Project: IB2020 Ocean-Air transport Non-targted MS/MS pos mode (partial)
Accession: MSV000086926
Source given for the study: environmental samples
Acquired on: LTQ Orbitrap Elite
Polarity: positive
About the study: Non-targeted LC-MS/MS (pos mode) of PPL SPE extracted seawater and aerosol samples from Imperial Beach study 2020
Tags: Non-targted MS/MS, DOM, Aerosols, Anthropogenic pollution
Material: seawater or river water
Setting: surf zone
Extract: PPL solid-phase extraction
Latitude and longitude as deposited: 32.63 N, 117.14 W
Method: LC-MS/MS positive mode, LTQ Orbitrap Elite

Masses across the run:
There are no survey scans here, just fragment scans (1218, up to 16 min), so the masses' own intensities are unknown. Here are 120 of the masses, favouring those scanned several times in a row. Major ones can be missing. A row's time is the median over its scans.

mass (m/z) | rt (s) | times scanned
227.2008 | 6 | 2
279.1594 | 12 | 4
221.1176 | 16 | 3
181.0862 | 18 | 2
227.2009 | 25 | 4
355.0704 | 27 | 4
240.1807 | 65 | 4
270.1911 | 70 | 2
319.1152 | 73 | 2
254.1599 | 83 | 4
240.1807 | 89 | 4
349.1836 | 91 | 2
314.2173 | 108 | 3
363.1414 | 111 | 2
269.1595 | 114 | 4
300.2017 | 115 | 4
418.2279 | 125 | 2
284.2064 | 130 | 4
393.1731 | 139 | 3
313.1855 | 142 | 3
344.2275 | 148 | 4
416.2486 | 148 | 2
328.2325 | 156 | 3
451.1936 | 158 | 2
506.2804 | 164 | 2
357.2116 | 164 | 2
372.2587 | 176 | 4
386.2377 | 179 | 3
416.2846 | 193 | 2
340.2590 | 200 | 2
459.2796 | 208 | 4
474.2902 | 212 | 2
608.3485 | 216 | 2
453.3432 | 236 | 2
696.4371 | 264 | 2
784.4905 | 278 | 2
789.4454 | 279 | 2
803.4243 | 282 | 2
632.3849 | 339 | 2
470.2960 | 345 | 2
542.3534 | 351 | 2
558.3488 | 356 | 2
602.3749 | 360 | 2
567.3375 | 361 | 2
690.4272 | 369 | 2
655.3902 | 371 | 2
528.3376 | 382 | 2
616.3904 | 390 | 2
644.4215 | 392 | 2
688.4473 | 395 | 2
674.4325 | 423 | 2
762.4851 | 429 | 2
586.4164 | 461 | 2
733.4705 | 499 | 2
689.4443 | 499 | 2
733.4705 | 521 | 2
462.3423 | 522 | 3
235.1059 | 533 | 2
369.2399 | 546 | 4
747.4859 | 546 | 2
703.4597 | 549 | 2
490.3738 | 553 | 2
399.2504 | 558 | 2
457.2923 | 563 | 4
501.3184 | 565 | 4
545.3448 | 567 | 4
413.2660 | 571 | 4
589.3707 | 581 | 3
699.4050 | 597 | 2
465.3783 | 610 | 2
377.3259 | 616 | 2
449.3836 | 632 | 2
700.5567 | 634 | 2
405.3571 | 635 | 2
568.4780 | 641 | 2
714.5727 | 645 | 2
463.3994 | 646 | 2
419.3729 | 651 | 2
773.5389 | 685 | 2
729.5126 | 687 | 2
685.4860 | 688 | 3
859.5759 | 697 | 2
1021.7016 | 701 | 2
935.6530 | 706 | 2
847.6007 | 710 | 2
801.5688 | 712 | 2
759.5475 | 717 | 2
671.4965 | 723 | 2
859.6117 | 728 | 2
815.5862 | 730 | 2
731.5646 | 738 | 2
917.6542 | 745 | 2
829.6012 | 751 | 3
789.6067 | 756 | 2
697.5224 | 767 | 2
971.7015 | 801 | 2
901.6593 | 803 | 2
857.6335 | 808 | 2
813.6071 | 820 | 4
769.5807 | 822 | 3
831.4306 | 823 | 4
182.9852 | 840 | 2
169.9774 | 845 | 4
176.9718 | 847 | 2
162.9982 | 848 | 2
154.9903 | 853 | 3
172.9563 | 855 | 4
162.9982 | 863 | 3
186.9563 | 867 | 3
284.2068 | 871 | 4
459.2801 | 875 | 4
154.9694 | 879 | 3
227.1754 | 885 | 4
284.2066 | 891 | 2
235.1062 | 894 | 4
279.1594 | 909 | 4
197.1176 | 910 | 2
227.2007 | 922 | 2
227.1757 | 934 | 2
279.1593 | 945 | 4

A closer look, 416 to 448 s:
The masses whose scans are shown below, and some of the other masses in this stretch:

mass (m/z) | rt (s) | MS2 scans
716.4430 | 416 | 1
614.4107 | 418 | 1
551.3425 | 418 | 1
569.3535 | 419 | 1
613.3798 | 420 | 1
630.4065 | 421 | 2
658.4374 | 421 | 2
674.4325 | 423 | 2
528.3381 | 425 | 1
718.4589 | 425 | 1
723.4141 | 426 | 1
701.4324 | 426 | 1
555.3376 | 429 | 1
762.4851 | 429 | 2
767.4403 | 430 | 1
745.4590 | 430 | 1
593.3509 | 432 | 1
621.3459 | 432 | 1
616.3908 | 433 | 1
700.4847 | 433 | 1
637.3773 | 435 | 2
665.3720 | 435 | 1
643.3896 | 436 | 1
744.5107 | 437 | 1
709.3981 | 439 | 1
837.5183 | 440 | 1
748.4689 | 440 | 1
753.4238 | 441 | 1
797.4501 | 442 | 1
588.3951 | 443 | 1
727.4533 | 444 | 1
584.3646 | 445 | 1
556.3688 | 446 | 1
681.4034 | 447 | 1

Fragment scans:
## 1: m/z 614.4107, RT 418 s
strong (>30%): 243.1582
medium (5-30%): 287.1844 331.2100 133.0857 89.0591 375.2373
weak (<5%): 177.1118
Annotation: Likely formula C29H56O12 ([M+NH4]+, ion C29H60NO12+). Confidence 0.77.
Peaks:
  m/z 331.2100 C17H31O6+
  m/z 287.1844 C15H27O5+
  m/z 243.1582 C13H23O4+
  m/z 89.0591 C4H9O2+

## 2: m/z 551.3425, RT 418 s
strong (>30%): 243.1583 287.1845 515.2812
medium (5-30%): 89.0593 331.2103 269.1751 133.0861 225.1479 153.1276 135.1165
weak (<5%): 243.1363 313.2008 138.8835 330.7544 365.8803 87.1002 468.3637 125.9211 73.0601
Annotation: Ion formula probably C27H51O11+. Another ion of the same compound would help confirm this. Confidence 0.81.
Peaks:
  m/z 331.2103 C17H31O6+
  m/z 287.1845 C15H27O5+
  m/z 243.1583 C13H23O4+
  m/z 243.1363 C16H19O2+
  m/z 225.1479 C13H21O3+
  m/z 153.1276 C10H17O+
  m/z 135.1165 C10H15+
  m/z 89.0593 C4H9O2+

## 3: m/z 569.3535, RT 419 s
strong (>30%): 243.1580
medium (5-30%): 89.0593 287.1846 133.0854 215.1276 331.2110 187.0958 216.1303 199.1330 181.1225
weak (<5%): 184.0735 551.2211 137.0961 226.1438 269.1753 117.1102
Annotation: Likely formula C27H52O12 ([M+H]+, ion C27H53O12+). Confidence 0.78.
Peaks:
  m/z 331.2110 C17H31O6+
  m/z 287.1846 C15H27O5+
  m/z 243.1580 C13H23O4+
  m/z 215.1276 C11H19O4+
  m/z 199.1330 C11H19O3+
  m/z 187.0958 C9H15O4+
  m/z 89.0593 C4H9O2+
Chance of each structure for C27H52O12 [M+H]+:
  O=C(O)CCCCCCCCCC(=O)OCCOCCOCCOCCOCCOCCOCCOCCO (in silico) 0.14
  something else 0.86

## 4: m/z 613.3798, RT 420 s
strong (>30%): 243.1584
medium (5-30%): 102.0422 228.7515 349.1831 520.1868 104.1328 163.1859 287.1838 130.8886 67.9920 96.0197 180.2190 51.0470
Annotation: Ion formula C29H57O13+; adduct and structure open. Another ion of the same compound would help confirm this.

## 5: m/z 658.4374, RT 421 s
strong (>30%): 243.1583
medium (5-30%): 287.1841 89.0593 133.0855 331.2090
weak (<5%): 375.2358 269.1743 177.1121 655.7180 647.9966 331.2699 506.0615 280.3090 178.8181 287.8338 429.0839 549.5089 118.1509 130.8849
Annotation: Formula candidates: C31H64NO13+, score 0.51. The first would be C31H60O13 as [M+NH4]+. If C31H64NO13+: assigned ions: 331.2090 C17H31O6+, 287.1841 C15H27O5+, 243.1583 C13H23O4+, 89.0593 C4H9O2+. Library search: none.

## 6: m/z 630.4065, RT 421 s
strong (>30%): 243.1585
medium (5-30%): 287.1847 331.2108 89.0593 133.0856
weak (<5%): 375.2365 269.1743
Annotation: Likely formula C29H56O13 ([M+NH4]+, ion C29H60NO13+). Confidence 0.88.
Peaks:
  m/z 331.2108 C17H31O6+
  m/z 287.1847 C15H27O5+
  m/z 243.1585 C13H23O4+
  m/z 89.0593 C4H9O2+
Chance of each structure for C29H56O13 [M+NH4]+:
  O=C(O)CCCCCCCCCC(=O)OCCOCCOCCOCCOCCOCCOCCOCCOCCO (in silico) 0.09
  O=C(CCCCCCCCCC(=O)OCCOCCOCCOCCOCCO)OCCOCCOCCOCCO (in silico) 0.03
  something else 0.88

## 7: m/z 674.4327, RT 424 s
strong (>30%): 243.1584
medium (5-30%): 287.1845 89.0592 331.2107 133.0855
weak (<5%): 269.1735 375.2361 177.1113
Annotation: Likely formula C31H60O14 ([M+NH4]+, ion C31H64NO14+). Confidence 0.91.
Peaks:
  m/z 331.2107 C17H31O6+
  m/z 287.1845 C15H27O5+
  m/z 243.1584 C13H23O4+
  m/z 89.0592 C4H9O2+
Chance of each structure for C31H60O14 [M+NH4]+:
  O=C(O)CCCCCCCCCC(=O)OCCOCCOCCOCCOCCOCCOCCOCCOCCOCCO (in silico) 0.09
  O=C(CCCCCCCCCC(=O)OCCOCCOCCOCCOCCOCCO)OCCOCCOCCOCCO (in silico) 0.03
  something else 0.88

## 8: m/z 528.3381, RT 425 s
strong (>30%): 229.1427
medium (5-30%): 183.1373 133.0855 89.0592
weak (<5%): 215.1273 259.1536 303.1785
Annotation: Likely formula C24H46O11 ([M+NH4]+, ion C24H50NO11+). Confidence 0.92.
Peaks:
  m/z 229.1427 C12H21O4+
  m/z 215.1273 C11H19O4+
  m/z 183.1373 C11H19O2+
  m/z 89.0592 C4H9O2+

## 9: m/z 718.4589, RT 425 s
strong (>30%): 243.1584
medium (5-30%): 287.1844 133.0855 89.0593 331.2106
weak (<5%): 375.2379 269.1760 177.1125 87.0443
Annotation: Likely formula C33H64O15 ([M+NH4]+, ion C33H68NO15+). Confidence 0.78.
Peaks:
  m/z 331.2106 C17H31O6+
  m/z 287.1844 C15H27O5+
  m/z 243.1584 C13H23O4+
  m/z 89.0593 C4H9O2+

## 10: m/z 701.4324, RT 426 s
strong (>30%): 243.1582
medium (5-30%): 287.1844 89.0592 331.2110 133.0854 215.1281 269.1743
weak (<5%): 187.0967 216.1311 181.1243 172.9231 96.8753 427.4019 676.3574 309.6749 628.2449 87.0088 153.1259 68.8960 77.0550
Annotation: Appears at about the same time as scan 9, and the two masses fit one molecule, C33H64O15, as [M+NH4]+ there and [M+H]+ here. So this ion is probably C33H65O15+.
Peaks:
  m/z 331.2110 C17H31O6+
  m/z 287.1844 C15H27O5+
  m/z 269.1743 C15H25O4+
  m/z 243.1582 C13H23O4+
  m/z 89.0592 C4H9O2+

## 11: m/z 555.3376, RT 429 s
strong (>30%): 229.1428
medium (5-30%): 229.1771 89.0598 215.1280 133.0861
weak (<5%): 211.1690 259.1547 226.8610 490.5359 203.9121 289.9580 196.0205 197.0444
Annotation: Ion formula C26H51O12+; adduct and structure open. Confidence 0.99.
Peaks:
  m/z 229.1428 C12H21O4+
  m/z 89.0598 C4H9O2+

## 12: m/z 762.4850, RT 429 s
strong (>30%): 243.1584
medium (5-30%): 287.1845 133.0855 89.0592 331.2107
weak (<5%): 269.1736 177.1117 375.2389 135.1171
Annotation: Likely formula C35H68O16 ([M+NH4]+, ion C35H72NO16+). Confidence 0.94.
Peaks:
  m/z 331.2107 C17H31O6+
  m/z 287.1845 C15H27O5+
  m/z 269.1736 C15H25O4+
  m/z 243.1584 C13H23O4+
  m/z 89.0592 C4H9O2+
Chance of each structure for C35H68O16 [M+NH4]+:
  O=C(O)CCCCCCCCCC(=O)OCCOCCOCCOCCOCCOCCOCCOCCOCCOCCOCCOCCO (in silico) 0.19
  something else 0.81

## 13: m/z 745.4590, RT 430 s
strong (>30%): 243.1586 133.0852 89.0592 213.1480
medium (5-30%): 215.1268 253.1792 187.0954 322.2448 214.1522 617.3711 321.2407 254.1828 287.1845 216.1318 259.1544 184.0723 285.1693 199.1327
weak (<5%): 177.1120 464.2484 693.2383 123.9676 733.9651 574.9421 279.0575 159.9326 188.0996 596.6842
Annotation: Ion formula probably C35H69O16+. Another ion of the same compound would help confirm this. Confidence 0.86.
Peaks:
  m/z 617.3711 C28H57O14+
  m/z 321.2407 C20H33O3+
  m/z 287.1845 C15H27O5+
  m/z 285.1693 C15H25O5+
  m/z 253.1792 C15H25O3+
  m/z 243.1586 C13H23O4+
  m/z 215.1268 C11H19O4+
  m/z 213.1480 C12H21O3+
  m/z 199.1327 C11H19O3+
  m/z 187.0954 C9H15O4+
  m/z 177.1120 C8H17O4+
  m/z 89.0592 C4H9O2+

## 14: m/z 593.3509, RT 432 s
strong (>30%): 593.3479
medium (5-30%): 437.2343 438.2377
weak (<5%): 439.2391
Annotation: Ion formula probably C27H54NaO12+. Another ion of the same compound would help confirm this. Confidence 0.75.

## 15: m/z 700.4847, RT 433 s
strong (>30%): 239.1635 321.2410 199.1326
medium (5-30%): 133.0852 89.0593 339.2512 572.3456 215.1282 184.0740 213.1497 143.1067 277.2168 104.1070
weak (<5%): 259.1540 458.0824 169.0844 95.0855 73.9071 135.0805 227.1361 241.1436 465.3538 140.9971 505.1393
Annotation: Small ions: 143.1067 C8H15O2+, 104.1070 C5H14NO+, 89.0593 C4H9O2+. No formula scored well. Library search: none.

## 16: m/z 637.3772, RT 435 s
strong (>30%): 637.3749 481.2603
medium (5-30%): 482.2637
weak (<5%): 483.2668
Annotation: Likely formula C29H58O13 ([M+Na]+, ion C29H58NaO13+). Another ion of the same compound would help confirm this. Confidence 0.71.

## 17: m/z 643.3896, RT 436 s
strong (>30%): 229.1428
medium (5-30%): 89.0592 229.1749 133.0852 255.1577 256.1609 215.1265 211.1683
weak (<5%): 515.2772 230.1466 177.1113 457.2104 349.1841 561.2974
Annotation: Likely formula C30H58O14 ([M+H]+, ion C30H59O14+). Confidence 0.79.
Peaks:
  m/z 255.1577 C14H23O4+
  m/z 229.1428 C12H21O4+
  m/z 215.1265 C11H19O4+
  m/z 211.1683 C13H23O2+
  m/z 177.1113 C8H17O4+
  m/z 89.0592 C4H9O2+
Chance of each structure for C30H58O14 [M+H]+:
  O=C(O)CCCCCCCCC(=O)OCCOCCOCCOCCOCCOCCOCCOCCOCCOCCO (in silico) 0.15
  CCC(C)(CC(C)(C)C(=O)OCCOCCOCCOCCOCCOCCOCCOCCOCCOCCO)C(=O)O 0.09
  something else 0.76

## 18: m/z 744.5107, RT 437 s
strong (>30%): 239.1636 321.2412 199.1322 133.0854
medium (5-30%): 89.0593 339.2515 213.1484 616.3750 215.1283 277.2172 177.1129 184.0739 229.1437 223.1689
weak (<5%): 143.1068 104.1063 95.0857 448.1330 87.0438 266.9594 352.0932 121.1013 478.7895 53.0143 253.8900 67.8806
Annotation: Small ions: 89.0593 C4H9O2+. No formula scored well. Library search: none.

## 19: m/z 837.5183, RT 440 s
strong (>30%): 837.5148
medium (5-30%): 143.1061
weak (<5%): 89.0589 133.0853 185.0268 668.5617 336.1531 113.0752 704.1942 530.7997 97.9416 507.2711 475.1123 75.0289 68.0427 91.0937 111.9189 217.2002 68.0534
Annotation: Small ions: 143.1061 C8H15O2+, 89.0589 C4H9O2+. No formula scored well. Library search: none.

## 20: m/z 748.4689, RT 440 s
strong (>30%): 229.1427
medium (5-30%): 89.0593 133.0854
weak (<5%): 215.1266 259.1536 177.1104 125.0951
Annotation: Likely formula C34H66O16 ([M+NH4]+, ion C34H70NO16+). Confidence 0.97.
Peaks:
  m/z 229.1427 C12H21O4+
  m/z 89.0593 C4H9O2+
Chance of each structure for C34H66O16 [M+NH4]+:
  COC(=O)CCCCCCCC(=O)OCCOCCOCCOCCOCCOCCOCCOCCOCCOCCOCCOCCO (in silico) 0.09
  O=C(O)CCCCCCCCC(=O)OCCOCCOCCOCCOCCOCCOCCOCCOCCOCCOCCOCCO (in silico) 0.03
  something else 0.88

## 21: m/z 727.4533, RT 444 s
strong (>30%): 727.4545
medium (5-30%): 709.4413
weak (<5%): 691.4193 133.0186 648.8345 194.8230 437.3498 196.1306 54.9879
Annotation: Losses from the precursor: H2O to 709.4413. No formula scored well. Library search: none.

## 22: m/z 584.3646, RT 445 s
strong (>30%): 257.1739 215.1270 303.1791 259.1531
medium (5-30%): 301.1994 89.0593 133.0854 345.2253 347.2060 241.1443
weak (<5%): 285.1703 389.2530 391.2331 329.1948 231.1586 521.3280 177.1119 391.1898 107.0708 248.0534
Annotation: Small ions: 89.0593 C4H9O2+. No formula scored well. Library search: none.

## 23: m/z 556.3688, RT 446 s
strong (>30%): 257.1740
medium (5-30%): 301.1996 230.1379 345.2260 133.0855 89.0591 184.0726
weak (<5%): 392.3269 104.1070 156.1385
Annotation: Small ions: 89.0591 C4H9O2+. No formula scored well. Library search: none.

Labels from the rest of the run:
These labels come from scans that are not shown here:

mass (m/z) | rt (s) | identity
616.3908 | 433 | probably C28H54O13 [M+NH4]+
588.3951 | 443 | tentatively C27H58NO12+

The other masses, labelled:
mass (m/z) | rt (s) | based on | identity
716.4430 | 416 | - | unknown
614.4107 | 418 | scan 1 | probably C29H56O12 [M+NH4]+
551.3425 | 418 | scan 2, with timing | probably [M+H-H2O]+ of the molecule that gives 569.3535 (C27H52O12)
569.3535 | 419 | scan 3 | probably C27H52O12 [M+H]+
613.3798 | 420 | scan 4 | probably C29H57O13+
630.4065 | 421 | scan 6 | probably C29H56O13 [M+NH4]+
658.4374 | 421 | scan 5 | unknown
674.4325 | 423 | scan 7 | probably C31H60O14 [M+NH4]+
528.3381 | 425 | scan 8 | probably C24H46O11 [M+NH4]+
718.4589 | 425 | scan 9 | probably C33H64O15 [M+NH4]+
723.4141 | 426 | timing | probably [M+Na]+ of the molecule that gives 718.4589 (C33H64O15)
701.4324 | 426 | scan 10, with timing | probably [M+H]+ of the molecule that gives 718.4589 (C33H64O15)
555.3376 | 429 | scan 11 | C26H51O12+
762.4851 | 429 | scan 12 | probably C35H68O16 [M+NH4]+
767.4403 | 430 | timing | probably [M+Na]+ of the molecule that gives 762.4851 (C35H68O16)
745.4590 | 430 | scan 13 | tentatively C35H69O16+
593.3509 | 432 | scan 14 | tentatively C27H54NaO12+, in a PEG-type series, so probably a contaminant
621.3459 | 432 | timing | probably [M+Na]+ of the molecule that gives 616.3908 (C28H54O13)
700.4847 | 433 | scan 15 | unknown
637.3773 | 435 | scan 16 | probably C29H58O13 [M+Na]+, in a PEG-type series, so probably a contaminant
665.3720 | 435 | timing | probably [M+Na]+ of the molecule that gives 643.3896 (C30H58O14)
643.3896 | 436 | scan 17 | probably C30H58O14 [M+H]+
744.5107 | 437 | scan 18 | unknown
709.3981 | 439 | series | likely an ethoxylated polymer, in a series with steps of C2H4O
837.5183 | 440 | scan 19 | unknown
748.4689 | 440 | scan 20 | probably C34H66O16 [M+NH4]+
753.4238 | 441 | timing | probably [M+Na]+ of the molecule that gives 748.4689 (C34H66O16)
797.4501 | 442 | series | likely an ethoxylated polymer, in a series with steps of C2H4O
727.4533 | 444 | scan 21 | unknown
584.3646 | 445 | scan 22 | unknown
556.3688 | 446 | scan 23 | unknown
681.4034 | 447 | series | likely an ethoxylated polymer, in a series with steps of C2H4O

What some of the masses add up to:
- At 419 s, 2 masses probably come from one molecule, C27H52O12: 569.3535 [M+H]+ and 551.3425 [M+H-H2O]+.
- At 425 s, 3 masses probably come from one molecule, C33H64O15: 718.4589 [M+NH4]+, 701.4324 [M+H]+ and 723.4141 [M+Na]+.
- At 429 s, 2 masses probably come from one molecule, C35H68O16: 762.4851 [M+NH4]+ and 767.4403 [M+Na]+.
- At 433 s, 2 masses probably come from one molecule, C28H54O13: 616.3908 [M+NH4]+ and 621.3459 [M+Na]+.
- At 436 s, 2 masses probably come from one molecule, C30H58O14: 643.3896 [M+H]+ and 665.3720 [M+Na]+.
- At 440 s, 2 masses probably come from one molecule, C34H66O16: 748.4689 [M+NH4]+ and 753.4238 [M+Na]+.